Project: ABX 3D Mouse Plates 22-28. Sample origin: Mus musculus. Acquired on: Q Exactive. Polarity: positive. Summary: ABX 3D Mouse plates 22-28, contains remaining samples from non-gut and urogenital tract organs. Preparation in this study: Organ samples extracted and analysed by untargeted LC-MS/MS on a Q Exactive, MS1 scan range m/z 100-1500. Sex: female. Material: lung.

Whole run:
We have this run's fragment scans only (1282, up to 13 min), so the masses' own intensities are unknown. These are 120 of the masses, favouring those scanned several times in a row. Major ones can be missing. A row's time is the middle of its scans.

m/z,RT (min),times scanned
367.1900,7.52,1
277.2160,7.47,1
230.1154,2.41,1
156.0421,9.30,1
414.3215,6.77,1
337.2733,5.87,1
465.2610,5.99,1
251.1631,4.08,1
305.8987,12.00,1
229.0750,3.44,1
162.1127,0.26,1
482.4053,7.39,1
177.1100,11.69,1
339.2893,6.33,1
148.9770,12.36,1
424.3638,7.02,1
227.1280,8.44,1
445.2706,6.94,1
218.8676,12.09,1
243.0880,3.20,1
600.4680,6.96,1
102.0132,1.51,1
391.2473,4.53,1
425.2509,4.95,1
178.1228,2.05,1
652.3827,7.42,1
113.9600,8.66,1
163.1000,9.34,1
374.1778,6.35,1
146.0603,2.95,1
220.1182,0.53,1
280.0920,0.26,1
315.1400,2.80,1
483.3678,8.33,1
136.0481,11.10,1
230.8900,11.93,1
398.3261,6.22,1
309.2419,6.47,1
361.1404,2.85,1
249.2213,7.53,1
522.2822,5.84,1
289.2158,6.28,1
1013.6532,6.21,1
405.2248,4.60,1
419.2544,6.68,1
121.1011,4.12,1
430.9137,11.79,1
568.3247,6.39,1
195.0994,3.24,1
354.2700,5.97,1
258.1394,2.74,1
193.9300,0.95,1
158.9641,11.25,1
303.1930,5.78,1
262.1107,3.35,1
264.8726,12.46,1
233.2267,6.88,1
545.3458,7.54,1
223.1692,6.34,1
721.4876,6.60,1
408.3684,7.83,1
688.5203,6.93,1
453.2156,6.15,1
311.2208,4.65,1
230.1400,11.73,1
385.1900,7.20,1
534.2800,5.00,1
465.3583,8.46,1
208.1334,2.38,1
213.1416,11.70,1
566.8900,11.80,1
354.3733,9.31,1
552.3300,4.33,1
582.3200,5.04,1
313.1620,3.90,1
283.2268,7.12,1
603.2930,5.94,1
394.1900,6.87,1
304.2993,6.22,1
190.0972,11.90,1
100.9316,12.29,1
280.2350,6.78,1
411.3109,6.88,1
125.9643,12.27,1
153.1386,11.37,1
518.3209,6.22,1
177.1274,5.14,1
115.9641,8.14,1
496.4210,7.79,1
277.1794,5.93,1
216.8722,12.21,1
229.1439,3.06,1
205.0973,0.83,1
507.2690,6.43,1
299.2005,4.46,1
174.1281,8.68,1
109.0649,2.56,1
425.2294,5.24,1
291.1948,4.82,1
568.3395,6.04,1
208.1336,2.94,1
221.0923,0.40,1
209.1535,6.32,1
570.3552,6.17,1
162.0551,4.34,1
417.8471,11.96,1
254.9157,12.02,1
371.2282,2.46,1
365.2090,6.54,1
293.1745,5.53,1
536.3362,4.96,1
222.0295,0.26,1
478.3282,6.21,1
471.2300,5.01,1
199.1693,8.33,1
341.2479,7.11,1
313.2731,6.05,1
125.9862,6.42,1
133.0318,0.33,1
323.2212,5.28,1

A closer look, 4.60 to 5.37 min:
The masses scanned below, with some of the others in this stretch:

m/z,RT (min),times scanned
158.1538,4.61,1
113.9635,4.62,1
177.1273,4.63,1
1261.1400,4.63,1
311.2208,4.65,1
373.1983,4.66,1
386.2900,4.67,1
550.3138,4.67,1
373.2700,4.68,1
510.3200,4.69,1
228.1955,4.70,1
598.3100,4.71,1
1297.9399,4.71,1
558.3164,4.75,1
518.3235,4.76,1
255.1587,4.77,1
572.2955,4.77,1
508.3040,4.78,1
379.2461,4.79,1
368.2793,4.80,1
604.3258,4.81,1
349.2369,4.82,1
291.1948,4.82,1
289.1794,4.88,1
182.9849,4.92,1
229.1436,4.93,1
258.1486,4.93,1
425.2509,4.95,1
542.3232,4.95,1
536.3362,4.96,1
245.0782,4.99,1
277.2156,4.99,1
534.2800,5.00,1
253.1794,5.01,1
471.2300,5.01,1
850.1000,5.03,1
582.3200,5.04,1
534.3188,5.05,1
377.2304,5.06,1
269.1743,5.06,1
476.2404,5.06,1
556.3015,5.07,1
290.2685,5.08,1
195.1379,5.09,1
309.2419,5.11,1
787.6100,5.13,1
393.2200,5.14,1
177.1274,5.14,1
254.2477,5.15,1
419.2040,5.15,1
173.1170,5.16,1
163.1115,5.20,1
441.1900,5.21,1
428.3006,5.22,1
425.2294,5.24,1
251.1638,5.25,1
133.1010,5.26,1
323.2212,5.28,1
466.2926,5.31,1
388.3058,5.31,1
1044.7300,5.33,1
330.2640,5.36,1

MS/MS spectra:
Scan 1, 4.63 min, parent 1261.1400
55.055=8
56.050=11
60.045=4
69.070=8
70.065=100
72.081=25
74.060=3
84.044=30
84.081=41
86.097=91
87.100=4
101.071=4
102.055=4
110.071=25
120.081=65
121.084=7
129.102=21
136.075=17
Fragments with one fitting formula: 136.075 C8H10NO+, 129.102 C6H13N2O+, 120.081 C8H10N+, 110.071 C5H8N3+, 86.097 C5H12N+, 84.081 C5H10N+, 84.044 C4H6NO+, 72.081 C4H10N+, 70.065 C4H8N+, 69.070 C5H9+, 56.050 C3H6N+, 55.055 C4H7+. No formula scored well. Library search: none.

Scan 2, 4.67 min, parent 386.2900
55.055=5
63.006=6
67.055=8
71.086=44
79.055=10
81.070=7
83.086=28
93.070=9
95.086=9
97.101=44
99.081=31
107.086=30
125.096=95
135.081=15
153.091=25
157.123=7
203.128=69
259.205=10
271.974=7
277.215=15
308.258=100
Tentative composition C21H40NO5+. Another ion of the same compound would help confirm this.
Fragment ions:
  m/z 55.055 C4H7+
  m/z 67.055 C5H7+
  m/z 71.086 C5H11+
  m/z 79.055 C6H7+
  m/z 81.070 C6H9+
  m/z 83.086 C6H11+
  m/z 93.070 C7H9+
  m/z 95.086 C7H11+
  m/z 97.101 C7H13+
  m/z 99.081 C6H11O+
  m/z 107.086 C8H11+
  m/z 125.096 C8H13O+
  m/z 135.081 C9H11O+
  m/z 153.091 C9H13O2+
  m/z 157.123 C9H17O2+
  m/z 203.128 C10H19O4+ loss of C11H21NO
  m/z 308.258 C19H34NO2+ loss of C2H6O3

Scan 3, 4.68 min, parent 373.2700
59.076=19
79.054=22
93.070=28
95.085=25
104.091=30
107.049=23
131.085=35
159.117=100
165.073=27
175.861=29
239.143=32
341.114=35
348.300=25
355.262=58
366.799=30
Fragments with one fitting formula: 159.117 C12H15+, 107.049 C7H7O+, 95.085 C7H11+, 93.070 C7H9+, 79.054 C6H7+. No formula scored well. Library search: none.

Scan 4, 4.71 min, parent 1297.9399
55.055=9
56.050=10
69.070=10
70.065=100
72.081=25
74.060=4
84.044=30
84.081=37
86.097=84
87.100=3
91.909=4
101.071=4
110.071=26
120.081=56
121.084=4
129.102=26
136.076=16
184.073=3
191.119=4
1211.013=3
Fragments with one fitting formula: 136.076 C8H10NO+, 129.102 C6H13N2O+, 120.081 C8H10N+, 110.071 C5H8N3+, 86.097 C5H12N+, 84.081 C5H10N+, 84.044 C4H6NO+, 72.081 C4H10N+, 70.065 C4H8N+, 69.070 C5H9+, 56.050 C3H6N+, 55.055 C4H7+. No formula scored well. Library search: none.

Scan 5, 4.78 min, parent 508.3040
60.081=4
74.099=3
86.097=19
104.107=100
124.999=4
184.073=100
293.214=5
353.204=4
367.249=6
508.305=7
C24H47NO8P+; most likely C24H46NO8P as [M+H]+. No structure assigned. Likely class: Glycerophospholipids.
Fragment ions:
  m/z 60.081 C3H10N+
  m/z 86.097 C5H12N+
  m/z 104.107 C5H14NO+
  m/z 124.999 C2H6O4P+
  m/z 184.073 C5H15NO4P+
  m/z 367.249 C21H35O5+
  m/z 508.305 precursor

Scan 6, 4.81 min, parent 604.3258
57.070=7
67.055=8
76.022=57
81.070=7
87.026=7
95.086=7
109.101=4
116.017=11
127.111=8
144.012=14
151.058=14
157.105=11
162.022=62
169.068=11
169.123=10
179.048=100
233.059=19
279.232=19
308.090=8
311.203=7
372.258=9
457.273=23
C28H50N3O9S+; most likely C28H49N3O9S as [M+H]+. No structure assigned. Likely class: Carboxylic acids and derivatives.
Fragment ions:
  m/z 57.070 C4H9+
  m/z 67.055 C5H7+
  m/z 76.022 C2H6NS+
  m/z 81.070 C6H9+
  m/z 87.026 C4H7S+
  m/z 95.086 C7H11+
  m/z 109.101 C8H13+
  m/z 116.017 C4H6NOS+
  m/z 127.111 C8H15O+
  m/z 144.012 C5H6NO2S+
  m/z 151.058 C9H11S+
  m/z 157.105 C9H17S+
  m/z 162.022 C5H8NO3S+
  m/z 169.068 C9H13OS+
  m/z 169.123 C10H17O2+
  m/z 279.232 C18H31O2+
  m/z 308.090 C10H18N3O6S+
  m/z 457.273 C23H41N2O5S+ loss of C5H9NO4

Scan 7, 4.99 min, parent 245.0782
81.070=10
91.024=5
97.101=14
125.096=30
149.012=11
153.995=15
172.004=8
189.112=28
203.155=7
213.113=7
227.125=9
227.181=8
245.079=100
Tentative composition C12H14NaO4+. A better scan would help confirm this.

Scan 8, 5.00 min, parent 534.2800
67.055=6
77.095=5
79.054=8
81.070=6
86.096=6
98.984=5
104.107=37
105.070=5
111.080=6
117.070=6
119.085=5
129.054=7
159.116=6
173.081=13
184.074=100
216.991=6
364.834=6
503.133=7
Fragments with one fitting formula: 159.116 C12H15+, 129.054 C6H9O3+, 119.085 C9H11+, 117.070 C9H9+, 105.070 C8H9+, 104.107 C5H14NO+, 86.096 C5H12N+, 81.070 C6H9+, 79.054 C6H7+, 67.055 C5H7+. No formula scored well. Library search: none.

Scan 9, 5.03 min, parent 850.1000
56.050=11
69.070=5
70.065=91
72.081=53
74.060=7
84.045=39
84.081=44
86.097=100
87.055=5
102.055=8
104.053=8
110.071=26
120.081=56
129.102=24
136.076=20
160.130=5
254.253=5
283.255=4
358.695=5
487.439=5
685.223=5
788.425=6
Fragments with one fitting formula: 136.076 C8H10NO+, 129.102 C6H13N2O+, 120.081 C8H10N+, 110.071 C5H8N3+, 102.055 C4H8NO2+, 86.097 C5H12N+, 84.081 C5H10N+, 84.045 C4H6NO+, 74.060 C3H8NO+, 72.081 C4H10N+, 70.065 C4H8N+, 56.050 C3H6N+. No formula scored well. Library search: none.

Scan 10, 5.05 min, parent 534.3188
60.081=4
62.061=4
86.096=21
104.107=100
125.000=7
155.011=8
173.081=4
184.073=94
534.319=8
Likely the lipid PC 18:2 (C26H48NO8P, [M+H]+).
Fragment ions:
  m/z 60.081 C3H10N+
  m/z 62.061 C2H8NO+
  m/z 86.096 C5H12N+
  m/z 104.107 C5H14NO+
  m/z 125.000 C2H6O4P+
  m/z 155.011 C3H8O5P+
  m/z 173.081 C8H13O4+
  m/z 184.073 C5H15NO4P+
  m/z 534.319 precursor

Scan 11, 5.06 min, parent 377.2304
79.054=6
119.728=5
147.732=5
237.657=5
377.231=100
Tentative composition C20H34NaO5+. Another ion of the same compound would help confirm this.

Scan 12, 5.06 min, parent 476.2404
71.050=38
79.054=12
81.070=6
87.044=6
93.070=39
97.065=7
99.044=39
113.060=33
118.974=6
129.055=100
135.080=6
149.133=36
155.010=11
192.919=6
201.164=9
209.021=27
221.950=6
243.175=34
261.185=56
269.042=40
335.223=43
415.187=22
Mass differences fit C2H8NO4P to 335.223. Ranked ion formulas (unconfirmed): C22H39NO8P+ 0.56. The first would be C22H38NO8P as [M+H]+. Under C22H39NO8P+: fragment formulas: 415.187 C20H32O7P+, 335.223 C20H31O4+, 269.042 C8H14O8P+, 261.185 C17H25O2+, 243.175 C17H23O+, 209.021 C6H10O6P+, 201.164 C15H21+, 155.010 C3H8O5P+, 149.133 C11H17+, 135.080 C9H11O+, 129.055 C6H9O3+, 113.060 C6H9O2+, 99.044 C5H7O2+, 97.065 C6H9O+, 93.070 C7H9+, 87.044 C4H7O2+, 81.070 C6H9+, 79.054 C6H7+, 71.050 C4H7O+. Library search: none.

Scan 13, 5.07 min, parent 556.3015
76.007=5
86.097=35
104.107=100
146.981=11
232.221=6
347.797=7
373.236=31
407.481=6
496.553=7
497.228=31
Comes out with scan 10, and together they fit one molecule, C26H48NO8P, as [M+H]+ there and [M+Na]+ here. That would make the ion C26H48NNaO8P+.
Fragment ions:
  m/z 86.097 C5H12N+
  m/z 104.107 C5H14NO+
  m/z 146.981 C2H5NaO4P+
  m/z 497.228 C23H39NaO8P+ loss of C3H9N
Possible structures for C26H48NO8P [M+Na]+ (probability):
  12% CCCCCc1oc(CCCCCCC(=O)OCC(O)COP(=O)([O-])OCC[N+](C)(C)C)c(C)c1C (in silico)
  5% CCCCCc1oc(CCCCCCC(=O)OC(CO)COP(=O)([O-])OCC[N+](C)(C)C)c(C)c1C (in silico)
  83% something else

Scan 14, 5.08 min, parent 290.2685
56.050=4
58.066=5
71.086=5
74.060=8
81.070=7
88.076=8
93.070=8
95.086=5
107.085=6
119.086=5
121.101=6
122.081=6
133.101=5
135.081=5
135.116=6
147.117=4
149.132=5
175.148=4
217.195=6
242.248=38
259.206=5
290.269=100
Tentative composition C16H36NO3+.
Fragment ions:
  m/z 56.050 C3H6N+
  m/z 58.066 C3H8N+
  m/z 71.086 C5H11+
  m/z 74.060 C3H8NO+
  m/z 81.070 C6H9+
  m/z 88.076 C4H10NO+
  m/z 93.070 C7H9+
  m/z 95.086 C7H11+
  m/z 107.085 C8H11+
  m/z 119.086 C9H11+
  m/z 121.101 C9H13+
  m/z 122.081 C4H12NO3+ loss of C12H24
  m/z 133.101 C10H13+
  m/z 135.116 C10H15+
  m/z 147.117 C11H15+
  m/z 149.132 C11H17+
  m/z 242.248 C15H32NO+ loss of CH4O2
  m/z 290.269 precursor
Possible structures for C16H32O3 [M+NH4]+ (probability):
  28% 16-hydroxypalmitic acid, O=C(O)CCCCCCCCCCCCCCCO
  3% hydroxyhexadecanoate, CCCCCCCCCCCCCCC(O)C(=O)O
  69% something else

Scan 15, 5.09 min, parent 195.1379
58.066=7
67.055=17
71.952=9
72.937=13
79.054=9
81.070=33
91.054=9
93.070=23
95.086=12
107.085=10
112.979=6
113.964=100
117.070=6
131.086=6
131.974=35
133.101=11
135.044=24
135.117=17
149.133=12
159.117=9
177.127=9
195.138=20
Ion formula C12H19O2+; adduct and structure open.

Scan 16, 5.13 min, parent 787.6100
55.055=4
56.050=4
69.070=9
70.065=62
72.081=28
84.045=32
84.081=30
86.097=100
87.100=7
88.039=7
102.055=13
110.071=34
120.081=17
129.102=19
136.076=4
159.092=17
Fragments with one fitting formula: 159.092 C10H11N2+, 129.102 C6H13N2O+, 120.081 C8H10N+, 110.071 C5H8N3+, 102.055 C4H8NO2+, 88.039 C3H6NO2+, 86.097 C5H12N+, 84.081 C5H10N+, 84.045 C4H6NO+, 72.081 C4H10N+, 70.065 C4H8N+, 69.070 C5H9+. No formula scored well. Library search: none.

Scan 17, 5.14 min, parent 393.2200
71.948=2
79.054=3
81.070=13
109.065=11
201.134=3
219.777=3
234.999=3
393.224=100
Fragments with one fitting formula: 109.065 C7H9O+, 81.070 C6H9+, 79.054 C6H7+. No formula scored well. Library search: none.

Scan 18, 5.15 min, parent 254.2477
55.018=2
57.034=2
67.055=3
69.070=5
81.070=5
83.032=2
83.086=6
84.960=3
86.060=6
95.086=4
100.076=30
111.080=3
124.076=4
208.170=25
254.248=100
Tentative composition C16H32NO+. A better scan would help confirm this.
Fragment ions:
  m/z 55.018 C3H3O+ loss of C13H29N
  m/z 57.034 C3H5O+ loss of C13H27N
  m/z 67.055 C5H7+ loss of C11H25NO
  m/z 69.070 C5H9+ loss of C11H23NO
  m/z 81.070 C6H9+ loss of C10H23NO
  m/z 83.086 C6H11+ loss of C10H21NO
  m/z 86.060 C4H8NO+ loss of C12H24
  m/z 95.086 C7H11+ loss of C9H21NO
  m/z 100.076 C5H10NO+ loss of C11H22
  m/z 111.080 C7H11O+ loss of C9H21N
  m/z 254.248 precursor

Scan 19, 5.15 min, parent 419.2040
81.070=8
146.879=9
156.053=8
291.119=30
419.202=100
Tentative composition C21H32NaO7+.

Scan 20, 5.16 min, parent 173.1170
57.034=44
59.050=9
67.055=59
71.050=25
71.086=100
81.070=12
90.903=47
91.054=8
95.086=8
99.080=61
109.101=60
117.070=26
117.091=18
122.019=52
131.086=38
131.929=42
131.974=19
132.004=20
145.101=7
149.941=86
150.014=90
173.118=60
Tentative composition C9H17O3+.

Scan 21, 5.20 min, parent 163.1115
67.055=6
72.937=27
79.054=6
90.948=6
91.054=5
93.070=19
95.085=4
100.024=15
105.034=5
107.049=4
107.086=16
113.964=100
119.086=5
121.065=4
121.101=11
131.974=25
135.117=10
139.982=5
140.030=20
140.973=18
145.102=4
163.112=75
Tentative composition C11H15O+. Much of the strong signal is not assigned to this ion.

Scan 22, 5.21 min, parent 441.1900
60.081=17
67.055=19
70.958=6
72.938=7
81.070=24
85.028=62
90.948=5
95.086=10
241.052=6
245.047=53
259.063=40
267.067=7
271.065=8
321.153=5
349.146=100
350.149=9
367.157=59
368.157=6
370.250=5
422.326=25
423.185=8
Fragments with one fitting formula: 95.086 C7H11+, 85.028 C4H5O2+, 81.070 C6H9+, 67.055 C5H7+, 60.081 C3H10N+. No formula scored well. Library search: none.

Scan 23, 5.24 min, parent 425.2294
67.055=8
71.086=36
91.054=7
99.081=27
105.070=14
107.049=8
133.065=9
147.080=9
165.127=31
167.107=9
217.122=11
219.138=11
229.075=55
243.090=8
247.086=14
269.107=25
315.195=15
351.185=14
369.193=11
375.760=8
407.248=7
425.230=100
Tentative composition C21H38KO6+. Another ion of the same compound would help confirm this.
Fragment ions:
  m/z 67.055 C5H7+
  m/z 71.086 C5H11+
  m/z 91.054 C7H7+
  m/z 99.081 C6H11O+
  m/z 105.070 C8H9+
  m/z 107.049 C7H7O+
  m/z 133.065 C9H9O+
  m/z 147.080 C10H11O+
  m/z 165.127 C11H17O+
  m/z 167.107 C10H15O2+
  m/z 217.122 C14H17O2+
  m/z 219.138 C14H19O2+
  m/z 425.230 precursor

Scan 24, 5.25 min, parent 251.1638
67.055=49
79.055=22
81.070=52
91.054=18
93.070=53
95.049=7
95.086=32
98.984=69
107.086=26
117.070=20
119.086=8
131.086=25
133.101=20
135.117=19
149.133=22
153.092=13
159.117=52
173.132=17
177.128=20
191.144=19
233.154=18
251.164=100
Ion formula C15H23O3+; adduct and structure open.
Fragment ions:
  m/z 67.055 C5H7+ loss of C10H16O3
  m/z 79.055 C6H7+ loss of C9H16O3
  m/z 81.070 C6H9+ loss of C9H14O3
  m/z 91.054 C7H7+ loss of C8H16O3
  m/z 93.070 C7H9+ loss of C8H14O3
  m/z 95.049 C6H7O+ loss of C9H16O2
  m/z 95.086 C7H11+ loss of C8H12O3
  m/z 107.086 C8H11+ loss of C7H12O3
  m/z 117.070 C9H9+ loss of C6H14O3
  m/z 119.086 C9H11+ loss of C6H12O3
  m/z 131.086 C10H11+ loss of C5H12O3
  m/z 133.101 C10H13+ loss of C5H10O3
  m/z 135.117 C10H15+ loss of C5H8O3
  m/z 149.133 C11H17+ loss of C4H6O3
  m/z 153.092 C9H13O2+ loss of C6H10O
  m/z 159.117 C12H15+ loss of C3H8O3
  m/z 173.132 C13H17+ loss of C2H6O3
  m/z 177.128 C12H17O+ loss of C3H6O2
  m/z 191.144 C13H19O+ loss of C2H4O2
  m/z 233.154 C15H21O2+ loss of H2O
  m/z 251.164 precursor

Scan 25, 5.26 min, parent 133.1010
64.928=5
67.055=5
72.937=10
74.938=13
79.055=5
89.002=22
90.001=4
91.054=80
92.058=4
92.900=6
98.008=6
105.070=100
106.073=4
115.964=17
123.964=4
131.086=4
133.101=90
C10H13+; most likely C10H14O as [M+H-H2O]+. No structure assigned. A better scan would help confirm this.
Fragment ions:
  m/z 67.055 C5H7+ loss of C5H6
  m/z 79.055 C6H7+ loss of C4H6
  m/z 91.054 C7H7+ loss of C3H6
  m/z 105.070 C8H9+ loss of C2H4
  m/z 133.101 precursor
Possible structures for C10H14O [M+H-H2O]+ (probability):
  12% 4-tert-Butylphenol, CC(C)(C)c1ccc(O)cc1
  4% p-Cymen-8-ol, Cc1ccc(C(C)(C)O)cc1
  3% Cuminyl alcohol, CC(C)c1ccc(CO)cc1
  81% something else

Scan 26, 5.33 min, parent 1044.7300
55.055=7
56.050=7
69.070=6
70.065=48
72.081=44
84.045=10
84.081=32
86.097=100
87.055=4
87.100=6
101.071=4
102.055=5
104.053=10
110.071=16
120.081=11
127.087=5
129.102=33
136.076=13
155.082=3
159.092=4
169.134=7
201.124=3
Fragments with one fitting formula: 169.134 C9H17N2O+, 136.076 C8H10NO+, 129.102 C6H13N2O+, 127.087 C6H11N2O+, 120.081 C8H10N+, 110.071 C5H8N3+, 86.097 C5H12N+, 84.081 C5H10N+, 84.045 C4H6NO+, 72.081 C4H10N+, 70.065 C4H8N+, 69.070 C5H9+, 56.050 C3H6N+, 55.055 C4H7+. No formula scored well. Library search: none.

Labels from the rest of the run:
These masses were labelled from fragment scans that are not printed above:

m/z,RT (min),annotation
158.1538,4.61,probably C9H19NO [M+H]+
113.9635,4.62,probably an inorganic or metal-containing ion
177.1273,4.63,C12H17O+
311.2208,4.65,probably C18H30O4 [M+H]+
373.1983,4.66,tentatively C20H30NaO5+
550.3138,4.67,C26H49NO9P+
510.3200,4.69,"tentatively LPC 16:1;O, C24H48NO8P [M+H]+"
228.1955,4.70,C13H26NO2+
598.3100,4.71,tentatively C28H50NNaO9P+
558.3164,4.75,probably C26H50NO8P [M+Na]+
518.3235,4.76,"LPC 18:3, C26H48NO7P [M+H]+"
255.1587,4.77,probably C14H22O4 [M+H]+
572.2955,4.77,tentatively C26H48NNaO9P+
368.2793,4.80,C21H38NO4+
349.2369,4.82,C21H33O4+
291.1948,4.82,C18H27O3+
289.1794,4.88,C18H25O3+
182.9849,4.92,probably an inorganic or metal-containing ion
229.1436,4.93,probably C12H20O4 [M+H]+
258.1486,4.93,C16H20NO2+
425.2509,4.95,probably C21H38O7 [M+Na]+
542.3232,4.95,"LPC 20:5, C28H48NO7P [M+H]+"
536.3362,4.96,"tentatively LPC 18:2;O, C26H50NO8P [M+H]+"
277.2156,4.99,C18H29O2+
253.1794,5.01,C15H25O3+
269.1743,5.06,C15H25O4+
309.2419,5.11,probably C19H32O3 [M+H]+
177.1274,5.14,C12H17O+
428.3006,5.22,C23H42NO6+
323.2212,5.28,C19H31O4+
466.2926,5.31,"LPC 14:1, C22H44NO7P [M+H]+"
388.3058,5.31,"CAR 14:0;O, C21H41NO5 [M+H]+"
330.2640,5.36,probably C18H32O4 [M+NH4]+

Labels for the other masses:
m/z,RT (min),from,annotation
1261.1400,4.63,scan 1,no label
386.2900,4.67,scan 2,tentatively C21H40NO5+
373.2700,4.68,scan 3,no label
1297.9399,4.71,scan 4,no label
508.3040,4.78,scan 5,probably C24H46NO8P [M+H]+
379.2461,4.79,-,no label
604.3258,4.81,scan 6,probably C28H49N3O9S [M+H]+
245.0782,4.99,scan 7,tentatively C12H14NaO4+
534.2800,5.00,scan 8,no label
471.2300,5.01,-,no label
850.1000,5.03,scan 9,no label
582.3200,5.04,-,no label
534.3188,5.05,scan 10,"likely PC 18:2, C26H48NO8P [M+H]+"
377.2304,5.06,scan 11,tentatively C20H34NaO5+
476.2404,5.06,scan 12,no label
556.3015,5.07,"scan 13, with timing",probably [M+Na]+ of the molecule that gives 534.3188 (likely PC 18:2)
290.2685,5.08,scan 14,tentatively C16H36NO3+
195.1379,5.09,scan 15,probably C12H19O2+
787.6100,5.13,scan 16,no label
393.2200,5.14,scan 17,no label
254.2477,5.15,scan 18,tentatively C16H32NO+
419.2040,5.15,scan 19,tentatively C21H32NaO7+
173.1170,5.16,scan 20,tentatively C9H17O3+
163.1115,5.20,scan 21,tentatively C11H15O+ (the spectrum may be mixed)
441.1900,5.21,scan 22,no label
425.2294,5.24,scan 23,tentatively C21H38KO6+
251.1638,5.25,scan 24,C15H23O3+
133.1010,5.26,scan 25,probably C10H14O [M+H-H2O]+
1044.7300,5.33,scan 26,no label

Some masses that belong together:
- At 5.05 min, 2 masses probably come from one molecule, likely PC 18:2 (C26H48NO8P): 534.3188 [M+H]+ and 556.3015 [M+Na]+.